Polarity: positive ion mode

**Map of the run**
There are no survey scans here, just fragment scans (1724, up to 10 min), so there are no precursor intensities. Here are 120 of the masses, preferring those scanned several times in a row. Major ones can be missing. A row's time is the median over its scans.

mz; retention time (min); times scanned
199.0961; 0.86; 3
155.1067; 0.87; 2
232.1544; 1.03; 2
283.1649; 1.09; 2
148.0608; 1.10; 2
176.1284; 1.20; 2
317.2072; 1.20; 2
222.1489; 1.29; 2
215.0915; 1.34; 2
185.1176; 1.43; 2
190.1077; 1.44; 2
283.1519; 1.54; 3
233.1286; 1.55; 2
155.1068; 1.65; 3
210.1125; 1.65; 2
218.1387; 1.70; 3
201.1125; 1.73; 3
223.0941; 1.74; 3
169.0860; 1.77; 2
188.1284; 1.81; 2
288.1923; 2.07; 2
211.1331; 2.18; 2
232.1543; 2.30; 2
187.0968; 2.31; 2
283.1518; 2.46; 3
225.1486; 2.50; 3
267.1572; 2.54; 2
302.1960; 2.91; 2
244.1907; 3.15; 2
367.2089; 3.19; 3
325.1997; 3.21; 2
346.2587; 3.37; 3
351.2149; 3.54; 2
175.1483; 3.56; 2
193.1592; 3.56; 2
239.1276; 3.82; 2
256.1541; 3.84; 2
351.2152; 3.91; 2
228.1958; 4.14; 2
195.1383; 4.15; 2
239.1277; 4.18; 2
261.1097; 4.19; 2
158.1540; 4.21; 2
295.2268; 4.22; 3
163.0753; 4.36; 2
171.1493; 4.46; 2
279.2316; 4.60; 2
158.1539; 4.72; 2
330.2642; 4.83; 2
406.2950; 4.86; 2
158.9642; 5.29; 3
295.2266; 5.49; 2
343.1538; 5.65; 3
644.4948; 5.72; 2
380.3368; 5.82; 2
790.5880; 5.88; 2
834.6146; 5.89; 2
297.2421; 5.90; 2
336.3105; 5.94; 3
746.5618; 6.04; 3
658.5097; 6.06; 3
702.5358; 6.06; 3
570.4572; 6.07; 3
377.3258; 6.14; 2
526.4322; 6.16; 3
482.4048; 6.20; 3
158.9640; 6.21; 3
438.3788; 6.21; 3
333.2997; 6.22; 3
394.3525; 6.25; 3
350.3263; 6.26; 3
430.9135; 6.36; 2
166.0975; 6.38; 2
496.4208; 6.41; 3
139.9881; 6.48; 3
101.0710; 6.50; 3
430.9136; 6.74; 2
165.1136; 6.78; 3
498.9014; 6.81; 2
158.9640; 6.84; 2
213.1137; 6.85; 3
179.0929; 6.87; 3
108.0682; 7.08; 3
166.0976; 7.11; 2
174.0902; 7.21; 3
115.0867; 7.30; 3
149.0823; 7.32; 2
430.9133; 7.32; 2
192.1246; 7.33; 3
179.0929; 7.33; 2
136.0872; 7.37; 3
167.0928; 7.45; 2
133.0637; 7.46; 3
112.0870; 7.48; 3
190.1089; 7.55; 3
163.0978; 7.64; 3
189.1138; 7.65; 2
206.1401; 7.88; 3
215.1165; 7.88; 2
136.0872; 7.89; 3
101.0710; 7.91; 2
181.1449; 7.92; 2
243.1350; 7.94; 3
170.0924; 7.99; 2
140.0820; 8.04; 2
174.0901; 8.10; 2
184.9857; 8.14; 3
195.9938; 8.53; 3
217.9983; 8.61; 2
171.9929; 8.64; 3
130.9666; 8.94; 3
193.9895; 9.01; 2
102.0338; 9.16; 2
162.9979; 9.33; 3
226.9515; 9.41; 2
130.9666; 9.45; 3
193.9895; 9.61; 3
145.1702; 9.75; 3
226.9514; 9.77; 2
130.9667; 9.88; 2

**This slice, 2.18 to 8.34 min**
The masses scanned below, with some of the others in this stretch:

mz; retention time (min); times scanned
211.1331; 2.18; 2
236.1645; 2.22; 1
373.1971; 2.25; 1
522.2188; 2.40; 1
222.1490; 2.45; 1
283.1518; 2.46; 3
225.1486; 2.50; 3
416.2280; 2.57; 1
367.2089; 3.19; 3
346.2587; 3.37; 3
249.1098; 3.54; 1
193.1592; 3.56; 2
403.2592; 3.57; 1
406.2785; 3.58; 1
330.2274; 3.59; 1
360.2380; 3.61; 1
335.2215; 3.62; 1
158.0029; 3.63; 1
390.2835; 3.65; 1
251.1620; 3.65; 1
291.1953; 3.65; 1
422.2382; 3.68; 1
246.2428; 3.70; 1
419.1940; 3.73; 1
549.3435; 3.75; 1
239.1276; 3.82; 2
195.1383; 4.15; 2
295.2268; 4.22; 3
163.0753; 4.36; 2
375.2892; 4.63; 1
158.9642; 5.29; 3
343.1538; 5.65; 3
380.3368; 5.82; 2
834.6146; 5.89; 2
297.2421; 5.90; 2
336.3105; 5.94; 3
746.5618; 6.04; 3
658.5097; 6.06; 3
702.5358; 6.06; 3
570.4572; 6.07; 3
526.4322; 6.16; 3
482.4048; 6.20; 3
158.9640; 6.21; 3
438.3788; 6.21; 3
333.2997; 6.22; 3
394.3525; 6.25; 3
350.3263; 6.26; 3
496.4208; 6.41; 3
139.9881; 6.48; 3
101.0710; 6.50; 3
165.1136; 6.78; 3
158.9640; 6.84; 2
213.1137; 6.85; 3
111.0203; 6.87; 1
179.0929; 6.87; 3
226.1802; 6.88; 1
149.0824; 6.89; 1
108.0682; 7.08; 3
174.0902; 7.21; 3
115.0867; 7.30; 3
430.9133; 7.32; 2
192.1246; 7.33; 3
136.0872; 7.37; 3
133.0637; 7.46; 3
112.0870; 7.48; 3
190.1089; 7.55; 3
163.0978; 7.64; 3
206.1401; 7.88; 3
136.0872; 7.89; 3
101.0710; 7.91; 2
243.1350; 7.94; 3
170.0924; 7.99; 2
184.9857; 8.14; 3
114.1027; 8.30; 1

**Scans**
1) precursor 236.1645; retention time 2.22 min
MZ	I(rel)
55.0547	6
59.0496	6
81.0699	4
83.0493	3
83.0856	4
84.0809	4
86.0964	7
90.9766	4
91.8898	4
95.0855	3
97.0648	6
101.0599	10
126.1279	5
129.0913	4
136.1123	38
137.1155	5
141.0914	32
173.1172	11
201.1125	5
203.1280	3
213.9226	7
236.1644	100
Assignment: The ion is C14H22NO2+.
Assigned peaks: 55.0547 = C4H7+ | 59.0496 = C3H7O+ | 81.0699 = C6H9+ | 83.0493 = C5H7O+ | 83.0856 = C6H11+ | 84.0809 = C5H10N+ | 86.0964 = C5H12N+ | 95.0855 = C7H11+ | 97.0648 = C6H9O+ | 101.0599 = C5H9O2+ | 126.1279 = C8H16N+ | 129.0913 = C7H13O2+ | 136.1123 = C9H14N+ | 141.0914 = C8H13O2+ | 236.1644 = C14H22NO2+ (precursor)

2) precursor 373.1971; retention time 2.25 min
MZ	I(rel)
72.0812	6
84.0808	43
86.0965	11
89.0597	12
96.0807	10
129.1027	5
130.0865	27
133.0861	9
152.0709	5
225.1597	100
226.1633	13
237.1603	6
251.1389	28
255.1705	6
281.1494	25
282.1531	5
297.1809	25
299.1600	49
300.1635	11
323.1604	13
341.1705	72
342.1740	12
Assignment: Tentative composition C17H29N2O7+.
Assigned peaks: 72.0812 = C4H10N+ | 84.0808 = C5H10N+ | 86.0965 = C5H12N+ | 89.0597 = C4H9O2+ | 96.0807 = C6H10N+ | 129.1027 = C6H13N2O+ | 130.0865 = C6H12NO2+ | 133.0861 = C6H13O3+ | 152.0709 = C8H10NO2+ | 225.1597 = C12H21N2O2+ | 237.1603 = C13H21N2O2+ | 251.1389 = C13H19N2O3+ | 255.1705 = C13H23N2O3+ | 281.1494 = C14H21N2O4+ | 297.1809 = C15H25N2O4+ | 299.1600 = C14H23N2O5+ | 323.1604 = C16H23N2O5+ | 341.1705 = C16H25N2O6+

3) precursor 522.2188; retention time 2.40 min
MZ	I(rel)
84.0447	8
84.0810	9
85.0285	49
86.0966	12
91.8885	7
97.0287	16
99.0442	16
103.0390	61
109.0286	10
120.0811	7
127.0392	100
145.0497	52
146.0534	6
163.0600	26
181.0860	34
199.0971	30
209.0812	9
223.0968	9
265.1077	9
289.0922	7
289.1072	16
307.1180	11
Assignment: The ion is C22H36NO13+.
Assigned peaks: 85.0285 = C4H5O2+ | 97.0287 = C5H5O2+ | 99.0442 = C5H7O2+ | 103.0390 = C4H7O3+ | 109.0286 = C6H5O2+ | 127.0392 = C6H7O3+ | 145.0497 = C6H9O4+ | 163.0600 = C6H11O5+ | 181.0860 = C10H13O3+ | 199.0971 = C10H15O4+ | 209.0812 = C11H13O4+ | 223.0968 = C12H15O4+ | 265.1077 = C14H17O5+ | 289.0922 = C12H17O8+

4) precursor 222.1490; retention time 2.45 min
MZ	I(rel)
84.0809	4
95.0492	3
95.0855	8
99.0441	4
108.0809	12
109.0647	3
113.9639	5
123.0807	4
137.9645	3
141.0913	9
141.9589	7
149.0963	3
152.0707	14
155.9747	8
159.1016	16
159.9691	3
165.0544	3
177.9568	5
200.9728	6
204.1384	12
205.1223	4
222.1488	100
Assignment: Tentative composition C13H20NO2+.
Assigned peaks: 84.0809 = C5H10N+ | 95.0492 = C6H7O+ | 95.0855 = C7H11+ | 99.0441 = C5H7O2+ | 108.0809 = C7H10N+ | 109.0647 = C7H9O+ | 123.0807 = C8H11O+ | 141.0913 = C8H13O2+ | 149.0963 = C10H13O+ | 152.0707 = C8H10NO2+ | 204.1384 = C13H18NO+ | 205.1223 = C13H17O2+ | 222.1488 = C13H20NO2+ (precursor)

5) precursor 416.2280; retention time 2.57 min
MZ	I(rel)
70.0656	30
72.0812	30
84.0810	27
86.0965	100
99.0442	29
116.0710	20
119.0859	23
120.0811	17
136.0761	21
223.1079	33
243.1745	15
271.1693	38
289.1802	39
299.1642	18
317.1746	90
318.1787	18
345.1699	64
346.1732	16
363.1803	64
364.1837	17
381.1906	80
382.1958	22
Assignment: The ion is C20H34NO8+.
Assigned peaks: 99.0442 = C5H7O2+ | 119.0859 = C9H11+ | 243.1745 = C17H23O+ | 271.1693 = C18H23O2+ | 289.1802 = C18H25O3+ | 299.1642 = C19H23O3+ | 317.1746 = C19H25O4+ | 345.1699 = C20H25O5+ | 363.1803 = C20H27O6+ | 381.1906 = C20H29O7+

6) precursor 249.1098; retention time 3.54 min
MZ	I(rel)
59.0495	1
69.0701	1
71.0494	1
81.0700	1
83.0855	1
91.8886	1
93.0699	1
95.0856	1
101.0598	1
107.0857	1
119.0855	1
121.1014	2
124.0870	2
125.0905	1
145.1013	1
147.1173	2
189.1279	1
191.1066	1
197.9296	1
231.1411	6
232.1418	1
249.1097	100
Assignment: C12H18NaO4+; most likely C12H18O4 as [M+Na]+. No structure assigned. A better scan would help confirm this.
Assigned peaks: 59.0495 = C3H7O+ | 69.0701 = C5H9+ | 71.0494 = C4H7O+ | 81.0700 = C6H9+ | 83.0855 = C6H11+ | 93.0699 = C7H9+ | 95.0856 = C7H11+ | 101.0598 = C5H9O2+ | 107.0857 = C8H11+ | 119.0855 = C9H11+ | 121.1014 = C9H13+ | 145.1013 = C11H13+ | 147.1173 = C11H15+ | 191.1066 = C12H15O2+ | 249.1097 = C12H18NaO4+ (precursor)

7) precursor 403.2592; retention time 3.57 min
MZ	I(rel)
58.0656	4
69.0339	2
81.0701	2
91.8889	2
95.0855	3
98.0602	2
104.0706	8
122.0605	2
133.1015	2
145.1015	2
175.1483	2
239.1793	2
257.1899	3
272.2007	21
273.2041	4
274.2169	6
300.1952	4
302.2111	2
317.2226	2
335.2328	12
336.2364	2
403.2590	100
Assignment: Tentatively Mandelicacidbenzylester, CC(C)(NC(=O)C1CCC2C3CCC4NC(=O)C=CC4(C)C3CCC12C)C(=O)O (C23H34N2O4, [M+H]+).
Structure candidates for C23H34N2O4 [M+H]+, most likely first: Mandelicacidbenzylester, CC(C)(NC(=O)C1CCC2C3CCC4NC(=O)C=CC4(C)C3CCC12C)C(=O)O (0.55) | not listed (0.45)
Assigned peaks: 58.0656 = C3H8N+ | 69.0339 = C4H5O+ | 81.0701 = C6H9+ | 95.0855 = C7H11+ | 98.0602 = C5H8NO+ | 104.0706 = C4H10NO2+ | 122.0605 = C7H8NO+ | 133.1015 = C10H13+ | 145.1015 = C11H13+ | 175.1483 = C13H19+ | 239.1793 = C18H23+ | 257.1899 = C18H25O+ | 272.2007 = C18H26NO+ | 274.2169 = C18H28NO+ | 300.1952 = C19H26NO2+ | 302.2111 = C19H28NO2+ | 317.2226 = C19H29N2O2+ | 335.2328 = C19H31N2O3+ | 403.2590 = C23H35N2O4+ (precursor)

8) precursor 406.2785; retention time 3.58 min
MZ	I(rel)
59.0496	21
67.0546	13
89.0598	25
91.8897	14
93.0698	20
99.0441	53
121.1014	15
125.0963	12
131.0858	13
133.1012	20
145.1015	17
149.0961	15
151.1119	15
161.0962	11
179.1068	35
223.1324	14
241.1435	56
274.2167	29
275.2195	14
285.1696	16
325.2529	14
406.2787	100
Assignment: Tentative composition C20H40NO7+. A better scan would help confirm this.
Assigned peaks: 59.0496 = C3H7O+ | 67.0546 = C5H7+ | 89.0598 = C4H9O2+ | 93.0698 = C7H9+ | 99.0441 = C5H7O2+ | 121.1014 = C9H13+ | 125.0963 = C8H13O+ | 131.0858 = C10H11+ | 133.1012 = C10H13+ | 145.1015 = C11H13+ | 149.0961 = C10H13O+ | 151.1119 = C10H15O+ | 161.0962 = C11H13O+ | 179.1068 = C11H15O2+ | 223.1324 = C13H19O3+ | 274.2167 = C18H28NO+ | 406.2787 = C20H40NO7+ (precursor)

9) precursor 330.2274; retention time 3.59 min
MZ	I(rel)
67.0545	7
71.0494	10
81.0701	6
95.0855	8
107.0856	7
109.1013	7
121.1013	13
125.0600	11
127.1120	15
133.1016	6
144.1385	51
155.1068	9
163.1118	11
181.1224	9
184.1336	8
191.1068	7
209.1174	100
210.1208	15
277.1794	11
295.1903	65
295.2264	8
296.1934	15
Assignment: The ion is C17H32NO5+.
Assigned peaks: 67.0545 = C5H7+ | 71.0494 = C4H7O+ | 81.0701 = C6H9+ | 95.0855 = C7H11+ | 107.0856 = C8H11+ | 109.1013 = C8H13+ | 121.1013 = C9H13+ | 125.0600 = C7H9O2+ | 127.1120 = C8H15O+ | 133.1016 = C10H13+ | 155.1068 = C9H15O2+ | 163.1118 = C11H15O+ | 181.1224 = C11H17O2+ | 184.1336 = C10H18NO2+ | 277.1794 = C17H25O3+ | 295.1903 = C17H27O4+

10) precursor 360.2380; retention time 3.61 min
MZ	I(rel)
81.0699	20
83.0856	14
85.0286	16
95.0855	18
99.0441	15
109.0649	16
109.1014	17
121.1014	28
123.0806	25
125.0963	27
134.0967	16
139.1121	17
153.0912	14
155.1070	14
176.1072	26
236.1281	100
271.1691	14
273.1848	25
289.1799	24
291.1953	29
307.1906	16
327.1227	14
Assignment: The ion is C18H34NO6+. A better scan would help confirm this.
Assigned peaks: 81.0699 = C6H9+ | 83.0856 = C6H11+ | 85.0286 = C4H5O2+ | 95.0855 = C7H11+ | 99.0441 = C5H7O2+ | 109.0649 = C7H9O+ | 109.1014 = C8H13+ | 121.1014 = C9H13+ | 123.0806 = C8H11O+ | 125.0963 = C8H13O+ | 139.1121 = C9H15O+ | 153.0912 = C9H13O2+ | 155.1070 = C9H15O2+ | 176.1072 = C11H14NO+ | 271.1691 = C18H23O2+ | 289.1799 = C18H25O3+ | 307.1906 = C18H27O4+

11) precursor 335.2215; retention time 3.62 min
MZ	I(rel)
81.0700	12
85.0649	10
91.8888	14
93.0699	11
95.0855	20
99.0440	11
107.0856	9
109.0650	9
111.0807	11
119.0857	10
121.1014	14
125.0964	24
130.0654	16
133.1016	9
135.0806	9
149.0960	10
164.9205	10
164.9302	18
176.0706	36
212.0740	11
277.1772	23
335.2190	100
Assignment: Small ions: 149.0960 C10H13O+, 135.0806 C9H11O+, 133.1016 C10H13+, 130.0654 C9H8N+, 125.0964 C8H13O+, 121.1014 C9H13+, 119.0857 C9H11+, 111.0807 C7H11O+, 109.0650 C7H9O+, 107.0856 C8H11+, 99.0440 C5H7O2+, 95.0855 C7H11+, 93.0699 C7H9+, 85.0649 C5H9O+, 81.0700 C6H9+.

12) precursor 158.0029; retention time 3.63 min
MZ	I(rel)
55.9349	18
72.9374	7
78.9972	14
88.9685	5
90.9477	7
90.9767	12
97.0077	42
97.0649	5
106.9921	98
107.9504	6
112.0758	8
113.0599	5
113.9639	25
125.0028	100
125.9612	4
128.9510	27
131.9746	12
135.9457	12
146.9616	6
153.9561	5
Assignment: Unknown.

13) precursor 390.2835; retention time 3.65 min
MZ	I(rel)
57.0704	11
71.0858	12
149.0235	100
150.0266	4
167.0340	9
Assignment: Small ions: 71.0858 C5H11+, 57.0704 C4H9+.

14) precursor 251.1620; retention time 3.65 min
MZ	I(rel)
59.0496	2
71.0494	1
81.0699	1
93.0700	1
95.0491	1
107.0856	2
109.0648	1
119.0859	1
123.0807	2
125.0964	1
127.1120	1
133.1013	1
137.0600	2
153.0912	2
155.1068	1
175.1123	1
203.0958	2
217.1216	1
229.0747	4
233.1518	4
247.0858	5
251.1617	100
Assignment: Tentative composition C13H24NaO3+. A better scan would help confirm this.
Assigned peaks: 59.0496 = C3H7O+ | 71.0494 = C4H7O+ | 81.0699 = C6H9+ | 93.0700 = C7H9+ | 95.0491 = C6H7O+ | 107.0856 = C8H11+ | 109.0648 = C7H9O+ | 119.0859 = C9H11+ | 123.0807 = C8H11O+ | 125.0964 = C8H13O+ | 127.1120 = C8H15O+ | 133.1013 = C10H13+ | 153.0912 = C9H13O2+ | 155.1068 = C9H15O2+ | 233.1518 = C13H22NaO2+ | 251.1617 = C13H24NaO3+ (precursor)

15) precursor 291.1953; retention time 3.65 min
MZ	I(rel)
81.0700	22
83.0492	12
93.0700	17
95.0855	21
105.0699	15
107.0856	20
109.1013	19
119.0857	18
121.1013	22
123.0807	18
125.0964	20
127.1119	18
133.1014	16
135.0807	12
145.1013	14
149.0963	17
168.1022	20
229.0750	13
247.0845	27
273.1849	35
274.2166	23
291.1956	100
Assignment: C18H27O3+; most likely C18H26O3 as [M+H]+. No structure assigned.
Assigned peaks: 81.0700 = C6H9+ | 83.0492 = C5H7O+ | 93.0700 = C7H9+ | 95.0855 = C7H11+ | 105.0699 = C8H9+ | 107.0856 = C8H11+ | 109.1013 = C8H13+ | 119.0857 = C9H11+ | 121.1013 = C9H13+ | 123.0807 = C8H11O+ | 125.0964 = C8H13O+ | 127.1119 = C8H15O+ | 133.1014 = C10H13+ | 135.0807 = C9H11O+ | 145.1013 = C11H13+ | 149.0963 = C10H13O+ | 273.1849 = C18H25O2+ | 291.1956 = C18H27O3+ (precursor)

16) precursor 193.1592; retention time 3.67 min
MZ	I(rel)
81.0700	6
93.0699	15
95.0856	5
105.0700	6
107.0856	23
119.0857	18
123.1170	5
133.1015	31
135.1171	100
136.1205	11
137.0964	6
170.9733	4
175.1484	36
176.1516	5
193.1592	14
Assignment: C13H21O+; most likely C13H20O as [M+H]+. No structure assigned.
Structure candidates for C13H20O [M+H]+, most likely first: Ionone, CC(=O)C=CC1C(C)=CCCC1(C)C (0.10) | 1-(3-methyl-6-prop-1-en-2-ylcyclohex-2-en-1-yl)propan-2-one, C=C(C)C1CCC(C)=CC1CC(C)=O (0.05) | pseudoionone, CC(=O)C=CC=C(C)CCC=C(C)C (0.04) | not listed (0.81)
Assigned peaks: 81.0700 = C6H9+ | 93.0699 = C7H9+ | 95.0856 = C7H11+ | 105.0700 = C8H9+ | 107.0856 = C8H11+ | 119.0857 = C9H11+ | 123.1170 = C9H15+ | 133.1015 = C10H13+ | 135.1171 = C10H15+ | 137.0964 = C9H13O+ | 175.1484 = C13H19+ | 193.1592 = C13H21O+ (precursor)

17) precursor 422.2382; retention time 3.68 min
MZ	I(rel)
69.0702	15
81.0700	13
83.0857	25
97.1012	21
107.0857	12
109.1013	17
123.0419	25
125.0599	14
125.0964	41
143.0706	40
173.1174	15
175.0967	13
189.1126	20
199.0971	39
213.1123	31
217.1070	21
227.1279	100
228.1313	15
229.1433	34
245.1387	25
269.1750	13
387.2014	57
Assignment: Tentative composition C19H36NO9+.
Assigned peaks: 69.0702 = C5H9+ | 81.0700 = C6H9+ | 83.0857 = C6H11+ | 97.1012 = C7H13+ | 107.0857 = C8H11+ | 109.1013 = C8H13+ | 125.0599 = C7H9O2+ | 125.0964 = C8H13O+ | 143.0706 = C7H11O3+ | 173.1174 = C9H17O3+ | 175.0967 = C8H15O4+ | 189.1126 = C9H17O4+ | 199.0971 = C10H15O4+ | 213.1123 = C11H17O4+ | 217.1070 = C10H17O5+ | 227.1279 = C12H19O4+ | 229.1433 = C12H21O4+ | 245.1387 = C12H21O5+ | 269.1750 = C15H25O4+ | 387.2014 = C19H31O8+

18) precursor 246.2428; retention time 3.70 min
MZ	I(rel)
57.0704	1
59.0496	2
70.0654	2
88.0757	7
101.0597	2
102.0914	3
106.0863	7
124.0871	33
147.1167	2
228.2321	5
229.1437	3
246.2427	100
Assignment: The ion is C14H32NO2+.

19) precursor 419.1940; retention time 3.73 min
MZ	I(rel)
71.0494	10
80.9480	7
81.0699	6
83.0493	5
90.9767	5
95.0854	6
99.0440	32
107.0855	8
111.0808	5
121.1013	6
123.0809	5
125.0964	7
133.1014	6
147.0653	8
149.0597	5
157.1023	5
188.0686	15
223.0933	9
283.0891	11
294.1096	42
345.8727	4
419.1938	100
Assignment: C23H28N2NaO4+; most likely C23H28N2O4 as [M+Na]+. No structure assigned. This ion alone may not settle the call.
Assigned peaks: 71.0494 = C4H7O+ | 81.0699 = C6H9+ | 83.0493 = C5H7O+ | 95.0854 = C7H11+ | 99.0440 = C5H7O2+ | 107.0855 = C8H11+ | 111.0808 = C7H11O+ | 121.1013 = C9H13+ | 123.0809 = C8H11O+ | 125.0964 = C8H13O+ | 133.1014 = C10H13+ | 147.0653 = C6H11O4+ | 149.0597 = C9H9O2+ | 188.0686 = C9H11NNaO2+ | 223.0933 = C10H16NaO4+ | 294.1096 = C16H17NNaO3+ | 419.1938 = C23H28N2NaO4+ (precursor)

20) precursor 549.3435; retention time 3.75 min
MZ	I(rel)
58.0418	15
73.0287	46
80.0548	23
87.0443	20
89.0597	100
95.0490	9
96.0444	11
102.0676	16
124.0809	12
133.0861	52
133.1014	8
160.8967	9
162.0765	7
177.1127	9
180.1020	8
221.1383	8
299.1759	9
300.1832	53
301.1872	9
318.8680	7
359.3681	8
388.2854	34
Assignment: C32H45N4O4+; most likely C32H44N4O4 as [M+H]+. No structure assigned. Likely class: Tetrapyrroles and derivatives. A better scan would help confirm this.
Assigned peaks: 73.0287 = C3H5O2+ | 87.0443 = C4H7O2+ | 95.0490 = C6H7O+ | 96.0444 = C5H6NO+ | 133.1014 = C10H13+ | 162.0765 = C6H12NO4+ | 180.1020 = C10H14NO2+ | 299.1759 = C18H23N2O2+ | 300.1832 = C18H24N2O2+• | 388.2854 = C24H38NO3+

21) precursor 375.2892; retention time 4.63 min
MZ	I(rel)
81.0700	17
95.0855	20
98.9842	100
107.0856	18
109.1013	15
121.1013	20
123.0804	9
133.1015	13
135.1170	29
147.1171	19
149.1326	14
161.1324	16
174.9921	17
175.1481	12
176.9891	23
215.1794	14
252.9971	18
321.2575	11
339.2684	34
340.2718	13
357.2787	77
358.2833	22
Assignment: The ion is C24H39O3+. Likely class: Steroids and steroid derivatives.
Assigned peaks: 81.0700 = C6H9+ | 95.0855 = C7H11+ | 107.0856 = C8H11+ | 109.1013 = C8H13+ | 121.1013 = C9H13+ | 123.0804 = C8H11O+ | 133.1015 = C10H13+ | 135.1170 = C10H15+ | 147.1171 = C11H15+ | 149.1326 = C11H17+ | 161.1324 = C12H17+ | 175.1481 = C13H19+ | 215.1794 = C16H23+ | 321.2575 = C24H33+ | 339.2684 = C24H35O+ | 357.2787 = C24H37O2+

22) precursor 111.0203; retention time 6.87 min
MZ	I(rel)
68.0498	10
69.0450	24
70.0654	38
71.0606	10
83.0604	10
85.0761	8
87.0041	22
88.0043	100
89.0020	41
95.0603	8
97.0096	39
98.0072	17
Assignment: Unknown.

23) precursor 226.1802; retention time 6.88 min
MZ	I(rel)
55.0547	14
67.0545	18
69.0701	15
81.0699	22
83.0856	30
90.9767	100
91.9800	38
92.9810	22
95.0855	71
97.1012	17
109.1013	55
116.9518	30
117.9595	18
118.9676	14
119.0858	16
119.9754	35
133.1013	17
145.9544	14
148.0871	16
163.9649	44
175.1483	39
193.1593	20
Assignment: Tentative composition C13H24NO2+. A better scan would help confirm this.

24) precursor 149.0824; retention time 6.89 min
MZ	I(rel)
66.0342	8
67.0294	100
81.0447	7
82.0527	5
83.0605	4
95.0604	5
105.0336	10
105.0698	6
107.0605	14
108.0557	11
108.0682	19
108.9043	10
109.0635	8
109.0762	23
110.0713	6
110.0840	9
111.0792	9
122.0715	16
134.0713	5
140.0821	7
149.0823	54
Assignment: C7H9N4+; most likely C7H8N4 as [M+H]+. No structure assigned.
Structure candidates for C7H8N4 [M+H]+, most likely first: (2,6-dimethylpyrimidin-4-yl)cyanamide, Cc1cc(NC#N)nc(C)n1 (0.40) | (4,6-Dimethylpyrimidin-2-yl)cyanamide, Cc1cc(C)nc(NC#N)n1 (0.14) | 5,7-dimethyl-[1,2,4]triazolo[1,5-a]pyrimidine, Cc1cc(C)n2ncnc2n1 (0.10) | not listed (0.36)
Assigned peaks: 66.0342 = C4H4N+ | 67.0294 = C3H3N2+ | 81.0447 = C4H5N2+ | 83.0605 = C4H7N2+ | 95.0604 = C5H7N2+ | 107.0605 = C6H7N2+ | 108.0557 = C5H6N3+ | 108.0682 = C6H8N2+• | 109.0762 = C6H9N2+ | 110.0713 = C5H8N3+ | 122.0715 = C6H8N3+ | 149.0823 = C7H9N4+ (precursor)

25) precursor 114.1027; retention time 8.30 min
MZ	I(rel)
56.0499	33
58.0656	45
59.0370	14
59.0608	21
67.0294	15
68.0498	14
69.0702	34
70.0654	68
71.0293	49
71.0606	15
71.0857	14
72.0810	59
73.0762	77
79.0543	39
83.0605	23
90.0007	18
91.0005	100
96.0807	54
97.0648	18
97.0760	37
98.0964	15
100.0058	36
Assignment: The ion is C5H12N3+.

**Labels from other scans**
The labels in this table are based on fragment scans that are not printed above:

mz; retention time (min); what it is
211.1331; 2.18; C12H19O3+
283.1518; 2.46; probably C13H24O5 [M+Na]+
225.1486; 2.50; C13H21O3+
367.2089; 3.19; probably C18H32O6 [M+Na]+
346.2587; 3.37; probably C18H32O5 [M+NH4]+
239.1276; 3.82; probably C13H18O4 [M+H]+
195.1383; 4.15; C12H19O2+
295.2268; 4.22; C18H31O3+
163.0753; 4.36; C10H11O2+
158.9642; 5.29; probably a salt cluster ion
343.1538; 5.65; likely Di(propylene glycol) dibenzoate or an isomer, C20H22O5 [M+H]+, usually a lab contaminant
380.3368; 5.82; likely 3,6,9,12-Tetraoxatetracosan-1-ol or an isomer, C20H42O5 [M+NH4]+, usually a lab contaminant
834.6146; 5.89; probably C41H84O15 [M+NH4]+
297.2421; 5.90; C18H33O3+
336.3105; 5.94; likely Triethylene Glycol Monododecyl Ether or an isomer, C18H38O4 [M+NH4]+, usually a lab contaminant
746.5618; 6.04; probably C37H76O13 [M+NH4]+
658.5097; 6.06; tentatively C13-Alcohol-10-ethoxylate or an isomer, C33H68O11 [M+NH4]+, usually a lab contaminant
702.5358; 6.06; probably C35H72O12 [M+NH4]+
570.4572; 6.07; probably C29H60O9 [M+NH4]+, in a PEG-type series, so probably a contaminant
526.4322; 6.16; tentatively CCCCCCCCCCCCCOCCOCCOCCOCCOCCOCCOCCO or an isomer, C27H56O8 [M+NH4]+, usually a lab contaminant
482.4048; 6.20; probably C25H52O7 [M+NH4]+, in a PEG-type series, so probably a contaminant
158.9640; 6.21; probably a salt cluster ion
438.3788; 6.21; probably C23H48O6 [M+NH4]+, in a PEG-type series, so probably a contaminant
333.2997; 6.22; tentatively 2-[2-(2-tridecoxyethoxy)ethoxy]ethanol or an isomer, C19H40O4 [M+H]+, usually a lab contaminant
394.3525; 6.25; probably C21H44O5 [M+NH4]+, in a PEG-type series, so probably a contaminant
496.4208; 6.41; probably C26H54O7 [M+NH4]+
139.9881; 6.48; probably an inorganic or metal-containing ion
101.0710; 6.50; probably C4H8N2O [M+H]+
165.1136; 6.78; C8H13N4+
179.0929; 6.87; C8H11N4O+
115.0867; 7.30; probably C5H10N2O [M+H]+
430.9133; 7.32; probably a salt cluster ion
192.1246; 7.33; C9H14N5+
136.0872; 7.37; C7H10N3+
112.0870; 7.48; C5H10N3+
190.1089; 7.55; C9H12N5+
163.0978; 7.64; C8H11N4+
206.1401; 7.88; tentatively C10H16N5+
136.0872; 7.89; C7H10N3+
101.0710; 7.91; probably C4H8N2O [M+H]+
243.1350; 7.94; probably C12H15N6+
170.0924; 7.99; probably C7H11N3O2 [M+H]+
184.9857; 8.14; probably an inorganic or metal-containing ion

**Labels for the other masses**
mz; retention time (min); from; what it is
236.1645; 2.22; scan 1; C14H22NO2+
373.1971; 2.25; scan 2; tentatively C17H29N2O7+
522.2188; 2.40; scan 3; C22H36NO13+
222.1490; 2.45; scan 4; tentatively C13H20NO2+
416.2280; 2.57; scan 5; C20H34NO8+
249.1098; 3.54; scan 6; probably C12H18O4 [M+Na]+
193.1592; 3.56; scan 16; probably C13H20O [M+H]+
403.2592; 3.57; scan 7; tentatively Mandelicacidbenzylester, C23H34N2O4 [M+H]+
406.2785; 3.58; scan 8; tentatively C20H40NO7+
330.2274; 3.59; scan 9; C17H32NO5+
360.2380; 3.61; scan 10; probably C18H34NO6+
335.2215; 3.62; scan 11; unknown
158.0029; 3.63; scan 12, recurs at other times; unknown (perhaps background, or a peak's tail)
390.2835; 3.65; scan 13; unknown
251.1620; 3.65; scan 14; tentatively C13H24NaO3+
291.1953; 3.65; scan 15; probably C18H26O3 [M+H]+
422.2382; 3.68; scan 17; tentatively C19H36NO9+
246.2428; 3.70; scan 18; probably C14H32NO2+
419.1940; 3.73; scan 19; probably C23H28N2O4 [M+Na]+
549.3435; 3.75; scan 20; probably C32H44N4O4 [M+H]+
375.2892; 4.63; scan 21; C24H39O3+
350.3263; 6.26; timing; probably [M+NH4]+ of the molecule that gives 333.2997 (tentatively 2-[2-(2-tridecoxyethoxy)ethoxy]ethanol or an isomer), usually a lab contaminant
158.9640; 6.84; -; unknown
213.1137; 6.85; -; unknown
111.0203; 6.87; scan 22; unknown
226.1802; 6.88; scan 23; tentatively C13H24NO2+
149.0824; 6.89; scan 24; probably C7H8N4 [M+H]+
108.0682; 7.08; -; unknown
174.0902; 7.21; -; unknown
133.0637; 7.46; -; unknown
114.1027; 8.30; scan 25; probably C5H12N3+

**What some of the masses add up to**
- At 6.22 min, 2 masses probably come from one molecule, tentatively 2-[2-(2-tridecoxyethoxy)ethoxy]ethanol or an isomer (C19H40O4), usually a lab contaminant: 333.2997 [M+H]+ and 350.3263 [M+NH4]+.